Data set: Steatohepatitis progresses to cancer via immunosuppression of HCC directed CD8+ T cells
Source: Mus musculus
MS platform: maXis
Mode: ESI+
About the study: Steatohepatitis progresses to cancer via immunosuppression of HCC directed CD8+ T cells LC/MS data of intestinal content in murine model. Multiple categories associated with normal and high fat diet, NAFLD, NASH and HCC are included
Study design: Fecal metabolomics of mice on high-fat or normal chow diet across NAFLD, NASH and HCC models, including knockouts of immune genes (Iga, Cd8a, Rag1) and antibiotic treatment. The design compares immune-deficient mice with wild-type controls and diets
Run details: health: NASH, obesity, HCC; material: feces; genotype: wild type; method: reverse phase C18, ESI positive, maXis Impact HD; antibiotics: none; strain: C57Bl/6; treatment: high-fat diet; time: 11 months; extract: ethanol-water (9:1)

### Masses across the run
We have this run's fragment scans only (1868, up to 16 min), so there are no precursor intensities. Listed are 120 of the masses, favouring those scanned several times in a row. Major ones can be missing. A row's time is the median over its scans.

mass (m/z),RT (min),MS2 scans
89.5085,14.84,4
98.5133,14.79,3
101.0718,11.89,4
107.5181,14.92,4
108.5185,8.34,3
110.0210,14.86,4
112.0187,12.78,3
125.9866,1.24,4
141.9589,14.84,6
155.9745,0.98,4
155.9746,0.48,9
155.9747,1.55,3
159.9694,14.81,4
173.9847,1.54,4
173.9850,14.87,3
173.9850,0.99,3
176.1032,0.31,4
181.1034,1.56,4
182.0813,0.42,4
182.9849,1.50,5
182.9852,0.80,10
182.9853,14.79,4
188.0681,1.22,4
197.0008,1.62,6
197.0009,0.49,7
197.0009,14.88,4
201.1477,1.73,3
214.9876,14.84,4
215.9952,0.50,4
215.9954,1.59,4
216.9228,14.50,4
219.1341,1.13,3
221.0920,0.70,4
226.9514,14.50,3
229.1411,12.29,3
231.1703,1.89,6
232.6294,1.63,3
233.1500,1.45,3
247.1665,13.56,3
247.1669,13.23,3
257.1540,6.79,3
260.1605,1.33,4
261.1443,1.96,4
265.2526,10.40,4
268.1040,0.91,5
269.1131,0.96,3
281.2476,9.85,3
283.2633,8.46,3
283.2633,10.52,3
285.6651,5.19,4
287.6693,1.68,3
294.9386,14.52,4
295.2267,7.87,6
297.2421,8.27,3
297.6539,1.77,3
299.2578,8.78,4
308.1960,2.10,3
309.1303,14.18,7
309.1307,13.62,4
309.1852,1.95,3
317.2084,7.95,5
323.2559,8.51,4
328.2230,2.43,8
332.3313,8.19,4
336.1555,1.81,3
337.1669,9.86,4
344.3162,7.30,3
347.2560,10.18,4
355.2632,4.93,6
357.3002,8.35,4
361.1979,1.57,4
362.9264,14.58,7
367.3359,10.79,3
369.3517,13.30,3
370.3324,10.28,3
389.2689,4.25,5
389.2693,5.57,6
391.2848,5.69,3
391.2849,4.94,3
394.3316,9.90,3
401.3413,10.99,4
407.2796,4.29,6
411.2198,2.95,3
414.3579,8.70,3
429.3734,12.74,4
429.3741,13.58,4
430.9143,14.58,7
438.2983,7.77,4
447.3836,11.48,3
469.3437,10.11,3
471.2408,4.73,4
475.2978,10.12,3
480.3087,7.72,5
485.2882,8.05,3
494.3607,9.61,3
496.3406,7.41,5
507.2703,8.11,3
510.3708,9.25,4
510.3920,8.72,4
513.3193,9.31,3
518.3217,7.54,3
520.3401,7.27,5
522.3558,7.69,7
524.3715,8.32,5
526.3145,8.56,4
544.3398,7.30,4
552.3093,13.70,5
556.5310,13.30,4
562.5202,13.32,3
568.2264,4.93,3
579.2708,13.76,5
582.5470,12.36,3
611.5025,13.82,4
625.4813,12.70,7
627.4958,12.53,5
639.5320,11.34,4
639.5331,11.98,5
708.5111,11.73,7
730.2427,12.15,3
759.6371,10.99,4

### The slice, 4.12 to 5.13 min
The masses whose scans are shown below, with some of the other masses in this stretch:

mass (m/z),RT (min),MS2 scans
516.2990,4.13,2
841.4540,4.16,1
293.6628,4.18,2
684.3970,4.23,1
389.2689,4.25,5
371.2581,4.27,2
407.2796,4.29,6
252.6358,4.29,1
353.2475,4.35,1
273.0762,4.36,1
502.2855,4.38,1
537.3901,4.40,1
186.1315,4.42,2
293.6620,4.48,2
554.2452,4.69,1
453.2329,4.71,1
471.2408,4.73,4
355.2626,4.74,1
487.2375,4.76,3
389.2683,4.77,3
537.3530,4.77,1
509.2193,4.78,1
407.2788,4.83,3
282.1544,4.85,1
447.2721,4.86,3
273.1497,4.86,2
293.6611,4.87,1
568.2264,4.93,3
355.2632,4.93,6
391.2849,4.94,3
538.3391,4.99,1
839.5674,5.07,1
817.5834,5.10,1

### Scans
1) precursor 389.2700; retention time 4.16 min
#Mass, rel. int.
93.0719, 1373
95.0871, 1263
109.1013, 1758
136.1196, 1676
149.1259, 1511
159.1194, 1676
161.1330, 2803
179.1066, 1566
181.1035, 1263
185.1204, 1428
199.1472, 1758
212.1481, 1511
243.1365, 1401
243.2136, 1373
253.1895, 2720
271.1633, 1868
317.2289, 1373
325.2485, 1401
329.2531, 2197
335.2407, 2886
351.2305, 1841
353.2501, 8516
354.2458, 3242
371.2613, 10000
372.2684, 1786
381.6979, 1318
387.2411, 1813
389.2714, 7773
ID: Ion formula probably C24H37O4+.

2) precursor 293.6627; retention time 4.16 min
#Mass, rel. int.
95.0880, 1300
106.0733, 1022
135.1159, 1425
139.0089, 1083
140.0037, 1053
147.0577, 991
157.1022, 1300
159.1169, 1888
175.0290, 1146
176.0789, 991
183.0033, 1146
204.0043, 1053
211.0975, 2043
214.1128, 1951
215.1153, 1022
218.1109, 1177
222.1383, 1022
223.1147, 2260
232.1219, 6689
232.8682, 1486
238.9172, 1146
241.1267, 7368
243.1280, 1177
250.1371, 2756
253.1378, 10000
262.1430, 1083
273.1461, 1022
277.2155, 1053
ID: No confident formula. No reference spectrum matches.

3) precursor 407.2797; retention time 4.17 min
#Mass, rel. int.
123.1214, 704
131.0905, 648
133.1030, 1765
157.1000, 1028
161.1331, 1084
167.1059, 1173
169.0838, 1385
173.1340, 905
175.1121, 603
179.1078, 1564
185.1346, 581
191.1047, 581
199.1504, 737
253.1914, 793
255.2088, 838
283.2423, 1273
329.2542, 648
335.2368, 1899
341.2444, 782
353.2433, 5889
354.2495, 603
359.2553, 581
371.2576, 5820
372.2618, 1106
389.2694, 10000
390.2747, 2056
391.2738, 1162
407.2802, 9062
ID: Ion C24H39O5+, likely [M+H]+ of C24H38O5; structure open.

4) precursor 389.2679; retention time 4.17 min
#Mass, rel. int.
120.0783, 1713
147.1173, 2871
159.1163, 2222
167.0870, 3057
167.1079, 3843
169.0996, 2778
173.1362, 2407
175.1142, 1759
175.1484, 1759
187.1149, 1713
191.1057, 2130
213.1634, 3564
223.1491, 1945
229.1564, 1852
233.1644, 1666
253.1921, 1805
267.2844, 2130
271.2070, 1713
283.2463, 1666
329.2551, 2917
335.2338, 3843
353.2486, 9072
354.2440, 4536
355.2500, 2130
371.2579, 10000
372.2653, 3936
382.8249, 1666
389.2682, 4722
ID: Elutes with scan 3, and together they fit one molecule, C24H38O5, as [M+H]+ there and [M+H-H2O]+ here. That would make the ion C24H37O4+.

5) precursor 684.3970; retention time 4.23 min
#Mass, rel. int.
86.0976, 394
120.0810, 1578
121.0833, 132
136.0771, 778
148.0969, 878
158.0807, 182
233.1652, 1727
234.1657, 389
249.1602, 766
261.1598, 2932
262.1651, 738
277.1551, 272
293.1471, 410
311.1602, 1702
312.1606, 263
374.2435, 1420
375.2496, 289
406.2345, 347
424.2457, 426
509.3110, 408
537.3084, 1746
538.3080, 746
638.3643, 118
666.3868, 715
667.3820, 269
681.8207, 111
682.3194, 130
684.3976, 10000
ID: Ion C36H54N5O8+, likely [M+H]+ of C36H53N5O8; structure open. Confidence 0.98. Likely class: Carboxylic acids and derivatives.
Fragment ions: 684.3976: C36H54N5O8+ precursor; 666.3868: C36H52N5O7+ loss of H2O; 538.3080: C34H40N3O3+; 537.3084: C30H41N4O5+; 424.2457: C21H34N3O6+; 406.2345: C21H32N3O5+; 374.2435: C21H32N3O3+; 311.1602: C15H23N2O5+; 293.1471: C10H21N4O6+; 277.1551: C15H21N2O3+; 261.1598: C15H21N2O2+; 249.1602: C14H21N2O2+; 233.1652: C14H21N2O+; 148.0969: C6H14NO3+; 136.0771: C8H10NO+; 120.0810: C8H10N+; 86.0976: C5H12N+

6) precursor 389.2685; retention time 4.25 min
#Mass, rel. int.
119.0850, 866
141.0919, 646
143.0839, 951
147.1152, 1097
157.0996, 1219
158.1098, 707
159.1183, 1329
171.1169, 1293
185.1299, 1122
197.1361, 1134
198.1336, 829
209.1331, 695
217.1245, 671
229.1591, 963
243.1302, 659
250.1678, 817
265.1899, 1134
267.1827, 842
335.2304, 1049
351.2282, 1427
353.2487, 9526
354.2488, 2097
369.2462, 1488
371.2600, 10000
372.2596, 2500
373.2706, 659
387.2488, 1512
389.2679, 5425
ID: Comes out with scan 3, and the two masses fit one molecule, C24H38O5, as [M+H]+ there and [M+H-H2O]+ here. That would make the ion C24H37O4+.
Fragment ions: 389.2679: C24H37O4+ precursor; 371.2600: C24H35O3+ loss of H2O; 353.2487: C24H33O2+ loss of 2 H2O; 229.1591: C16H21O+; 209.1331: C16H17+; 171.1169: C13H15+; 159.1183: C12H15+; 141.0919: C8H13O2+; 119.0850: C9H11+
Ranked candidates for C24H36O4 [M+H]+: 0.30 3,12-Diketocholanic acid, CC(CCC(=O)O)C1CCC2C3CCC4CC(=O)CCC4(C)C3CC(=O)C12C; 0.04 3beta-Hydroxy-11-oxo-5beta-chol-8-en-24-oic Acid, CC(CCC(=O)O)C1CCC2C3=C(C(=O)CC21C)C1(C)CCC(O)CC1CC3; 0.03 7alpha-hydroxy-3-oxochol-4-en-24-oate, CC(CCC(=O)O)C1CCC2C3C(O)CC4=CC(=O)CCC4(C)C3CCC12C; 0.03 3,7-Diketocholanic acid, CC(CCC(=O)O)C1CCC2C3C(=O)CC4CC(=O)CCC4(C)C3CCC12C; 0.60 something else

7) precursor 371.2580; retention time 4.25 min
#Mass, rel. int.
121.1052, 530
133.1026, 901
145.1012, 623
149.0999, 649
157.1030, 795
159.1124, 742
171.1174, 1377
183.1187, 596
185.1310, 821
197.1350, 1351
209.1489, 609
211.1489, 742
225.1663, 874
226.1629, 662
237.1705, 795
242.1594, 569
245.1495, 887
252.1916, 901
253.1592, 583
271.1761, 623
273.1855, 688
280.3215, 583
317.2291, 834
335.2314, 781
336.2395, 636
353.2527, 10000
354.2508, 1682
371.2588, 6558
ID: Elutes with scan 3, and the two masses fit one molecule, C24H38O5, as [M+H]+ there and [M+H-2H2O]+ here. That would make the ion C24H35O3+.

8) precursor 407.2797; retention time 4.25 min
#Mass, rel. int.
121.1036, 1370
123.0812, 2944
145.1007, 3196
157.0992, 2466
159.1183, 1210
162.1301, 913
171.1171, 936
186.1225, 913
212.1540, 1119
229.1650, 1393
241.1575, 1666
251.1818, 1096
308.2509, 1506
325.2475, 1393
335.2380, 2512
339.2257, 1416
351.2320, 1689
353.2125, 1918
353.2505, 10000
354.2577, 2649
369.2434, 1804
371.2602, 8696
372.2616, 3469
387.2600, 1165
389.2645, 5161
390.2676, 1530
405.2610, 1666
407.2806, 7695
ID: Ion C24H39O5+, likely [M+H]+ of C24H38O5; structure open.

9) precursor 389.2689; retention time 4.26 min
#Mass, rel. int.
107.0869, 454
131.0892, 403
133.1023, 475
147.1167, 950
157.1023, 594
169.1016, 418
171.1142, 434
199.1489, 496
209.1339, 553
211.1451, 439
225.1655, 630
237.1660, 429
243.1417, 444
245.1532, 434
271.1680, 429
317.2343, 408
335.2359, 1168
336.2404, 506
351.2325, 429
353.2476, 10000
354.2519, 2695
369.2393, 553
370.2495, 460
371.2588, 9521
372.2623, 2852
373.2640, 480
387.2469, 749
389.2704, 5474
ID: Elutes with scan 3, and together they fit one molecule, C24H38O5, as [M+H]+ there and [M+H-H2O]+ here. That would make the ion C24H37O4+.
Fragment ions: 389.2704: C24H37O4+ precursor; 371.2588: C24H35O3+ loss of H2O; 353.2476: C24H33O2+ loss of 2 H2O; 225.1655: C17H21+; 209.1339: C16H17+; 199.1489: C15H19+; 169.1016: C13H13+; 157.1023: C12H13+; 147.1167: C11H15+; 133.1023: C10H13+; 107.0869: C8H11+
Ranked candidates: 0.04 3beta-Hydroxy-11-oxo-5beta-chol-8-en-24-oic Acid, CC(CCC(=O)O)C1CCC2C3=C(C(=O)CC21C)C1(C)CCC(O)CC1CC3 as [M+H]+; 0.04 3,12-Diketocholanic acid, CC(CCC(=O)O)C1CCC2C3CCC4CC(=O)CCC4(C)C3CC(=O)C12C as [M+H]+; 0.03 3beta,7alpha,12alpha-Trihydroxychol-5-en-24-oic Acid, CC(CCC(=O)O)C1CCC2C3C(O)C=C4CC(O)CCC4(C)C3CC(O)C12C as [M+H-H2O]+; 0.89 something else

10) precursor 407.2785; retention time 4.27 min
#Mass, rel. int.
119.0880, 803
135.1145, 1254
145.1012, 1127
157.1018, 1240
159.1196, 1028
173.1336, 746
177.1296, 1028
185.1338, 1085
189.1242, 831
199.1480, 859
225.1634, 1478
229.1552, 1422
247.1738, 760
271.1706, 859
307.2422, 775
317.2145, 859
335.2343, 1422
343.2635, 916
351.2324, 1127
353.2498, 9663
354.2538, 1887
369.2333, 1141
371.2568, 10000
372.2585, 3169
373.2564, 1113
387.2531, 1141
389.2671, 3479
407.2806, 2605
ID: Ion formula C24H39O5+; adduct and structure open. A better scan would help confirm this.

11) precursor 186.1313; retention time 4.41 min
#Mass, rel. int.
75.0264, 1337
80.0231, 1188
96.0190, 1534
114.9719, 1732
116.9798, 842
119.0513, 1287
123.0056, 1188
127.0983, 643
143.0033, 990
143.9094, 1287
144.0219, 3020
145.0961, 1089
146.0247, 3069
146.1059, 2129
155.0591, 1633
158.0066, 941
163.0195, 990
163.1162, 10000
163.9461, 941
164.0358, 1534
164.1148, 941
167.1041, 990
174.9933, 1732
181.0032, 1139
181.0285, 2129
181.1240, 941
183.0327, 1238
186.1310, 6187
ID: No confident formula. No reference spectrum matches.

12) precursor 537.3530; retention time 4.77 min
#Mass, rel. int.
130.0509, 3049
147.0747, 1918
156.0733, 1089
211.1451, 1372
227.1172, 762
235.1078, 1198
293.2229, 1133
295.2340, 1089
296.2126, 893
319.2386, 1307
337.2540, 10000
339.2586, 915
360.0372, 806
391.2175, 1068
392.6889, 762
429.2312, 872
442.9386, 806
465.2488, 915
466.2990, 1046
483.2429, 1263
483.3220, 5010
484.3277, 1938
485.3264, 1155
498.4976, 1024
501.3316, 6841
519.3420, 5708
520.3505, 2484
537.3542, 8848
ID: Ion formula C29H49N2O7+; adduct and structure open.

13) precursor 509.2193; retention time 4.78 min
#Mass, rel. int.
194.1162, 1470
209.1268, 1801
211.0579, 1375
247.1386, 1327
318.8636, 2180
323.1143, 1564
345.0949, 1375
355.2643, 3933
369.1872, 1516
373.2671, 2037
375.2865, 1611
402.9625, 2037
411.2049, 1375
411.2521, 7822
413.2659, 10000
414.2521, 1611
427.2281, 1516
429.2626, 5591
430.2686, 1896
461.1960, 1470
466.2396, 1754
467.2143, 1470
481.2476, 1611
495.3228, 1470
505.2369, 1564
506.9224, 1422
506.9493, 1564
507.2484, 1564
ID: Ion formula C24H38NaO8S+; adduct and structure open. A better scan would help confirm this.

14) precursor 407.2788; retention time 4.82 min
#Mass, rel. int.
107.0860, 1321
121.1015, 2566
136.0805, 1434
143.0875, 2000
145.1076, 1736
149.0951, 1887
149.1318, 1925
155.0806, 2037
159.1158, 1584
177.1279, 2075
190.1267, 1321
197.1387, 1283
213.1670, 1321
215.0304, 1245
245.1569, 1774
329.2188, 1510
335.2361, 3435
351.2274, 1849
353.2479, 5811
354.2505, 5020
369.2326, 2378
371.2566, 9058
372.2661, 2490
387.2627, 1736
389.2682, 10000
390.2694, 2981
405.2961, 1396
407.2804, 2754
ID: Ion C24H39O5+, likely [M+H]+ of C24H38O5; structure open.

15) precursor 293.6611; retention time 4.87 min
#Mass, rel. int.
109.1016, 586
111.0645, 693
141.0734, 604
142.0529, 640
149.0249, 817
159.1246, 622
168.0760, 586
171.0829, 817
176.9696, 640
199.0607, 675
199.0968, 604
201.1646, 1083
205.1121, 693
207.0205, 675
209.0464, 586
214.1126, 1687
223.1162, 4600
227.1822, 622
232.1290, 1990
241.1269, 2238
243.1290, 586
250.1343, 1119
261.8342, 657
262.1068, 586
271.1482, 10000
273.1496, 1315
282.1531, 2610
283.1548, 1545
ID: No confident formula. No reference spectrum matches.

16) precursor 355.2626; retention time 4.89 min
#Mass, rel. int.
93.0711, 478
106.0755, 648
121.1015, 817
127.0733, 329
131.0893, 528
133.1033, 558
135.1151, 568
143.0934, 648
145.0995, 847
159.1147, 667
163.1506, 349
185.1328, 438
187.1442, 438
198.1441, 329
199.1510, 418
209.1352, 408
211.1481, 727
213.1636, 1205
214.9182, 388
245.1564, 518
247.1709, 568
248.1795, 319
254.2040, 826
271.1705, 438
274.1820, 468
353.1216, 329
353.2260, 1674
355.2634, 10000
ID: Ion formula probably C24H35O2+. Possibly formed in the source.

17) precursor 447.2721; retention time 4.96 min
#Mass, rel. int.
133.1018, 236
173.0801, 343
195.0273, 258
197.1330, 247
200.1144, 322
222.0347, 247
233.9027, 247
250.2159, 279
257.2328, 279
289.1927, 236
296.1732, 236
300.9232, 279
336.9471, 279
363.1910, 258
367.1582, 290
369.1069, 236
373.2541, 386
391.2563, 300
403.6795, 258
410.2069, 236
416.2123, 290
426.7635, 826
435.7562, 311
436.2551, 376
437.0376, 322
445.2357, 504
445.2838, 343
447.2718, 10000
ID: Ion formula probably C24H40NaO6+. Another ion of the same compound would help confirm this.

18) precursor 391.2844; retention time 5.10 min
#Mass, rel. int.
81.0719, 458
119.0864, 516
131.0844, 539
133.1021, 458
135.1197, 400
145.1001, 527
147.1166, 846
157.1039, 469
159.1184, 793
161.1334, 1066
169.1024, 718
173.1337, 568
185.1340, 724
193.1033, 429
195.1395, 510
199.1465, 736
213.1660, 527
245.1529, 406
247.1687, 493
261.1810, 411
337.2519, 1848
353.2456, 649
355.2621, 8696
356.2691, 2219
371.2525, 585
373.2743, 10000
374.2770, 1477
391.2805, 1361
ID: Ion formula C24H39O4+; adduct and structure open. A better scan would help confirm this.

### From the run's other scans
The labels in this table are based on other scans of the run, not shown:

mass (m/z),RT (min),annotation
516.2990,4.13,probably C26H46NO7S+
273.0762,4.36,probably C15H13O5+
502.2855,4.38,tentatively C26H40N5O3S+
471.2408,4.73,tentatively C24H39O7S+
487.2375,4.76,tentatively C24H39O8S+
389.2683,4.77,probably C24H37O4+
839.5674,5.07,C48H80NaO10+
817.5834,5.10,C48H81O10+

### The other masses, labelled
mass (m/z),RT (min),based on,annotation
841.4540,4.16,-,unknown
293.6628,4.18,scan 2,unknown
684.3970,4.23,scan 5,probably C36H53N5O8 [M+H]+
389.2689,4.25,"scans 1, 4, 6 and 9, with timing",probably [M+H-H2O]+ of the molecule that gives 407.2796 (C24H38O5)
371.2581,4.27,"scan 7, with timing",probably [M+H-2H2O]+ of the molecule that gives 407.2796 (C24H38O5)
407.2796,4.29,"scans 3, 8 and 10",probably C24H38O5 [M+H]+
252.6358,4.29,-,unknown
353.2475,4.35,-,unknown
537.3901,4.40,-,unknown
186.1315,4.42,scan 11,unknown
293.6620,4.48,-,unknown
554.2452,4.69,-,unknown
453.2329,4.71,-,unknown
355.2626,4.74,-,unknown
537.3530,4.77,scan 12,probably C29H49N2O7+
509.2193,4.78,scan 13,probably C24H38NaO8S+
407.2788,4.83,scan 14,probably C24H38O5 [M+H]+
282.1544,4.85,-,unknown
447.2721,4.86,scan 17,tentatively C24H40NaO6+
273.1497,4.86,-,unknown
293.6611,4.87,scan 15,unknown
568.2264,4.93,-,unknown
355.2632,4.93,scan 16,tentatively C24H35O2+
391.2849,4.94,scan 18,probably C24H39O4+
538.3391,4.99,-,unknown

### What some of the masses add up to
- At 4.29 min, 3 masses probably come from one molecule, C24H38O5: 407.2796 [M+H]+, 389.2689 [M+H-H2O]+ and 371.2581 [M+H-2H2O]+.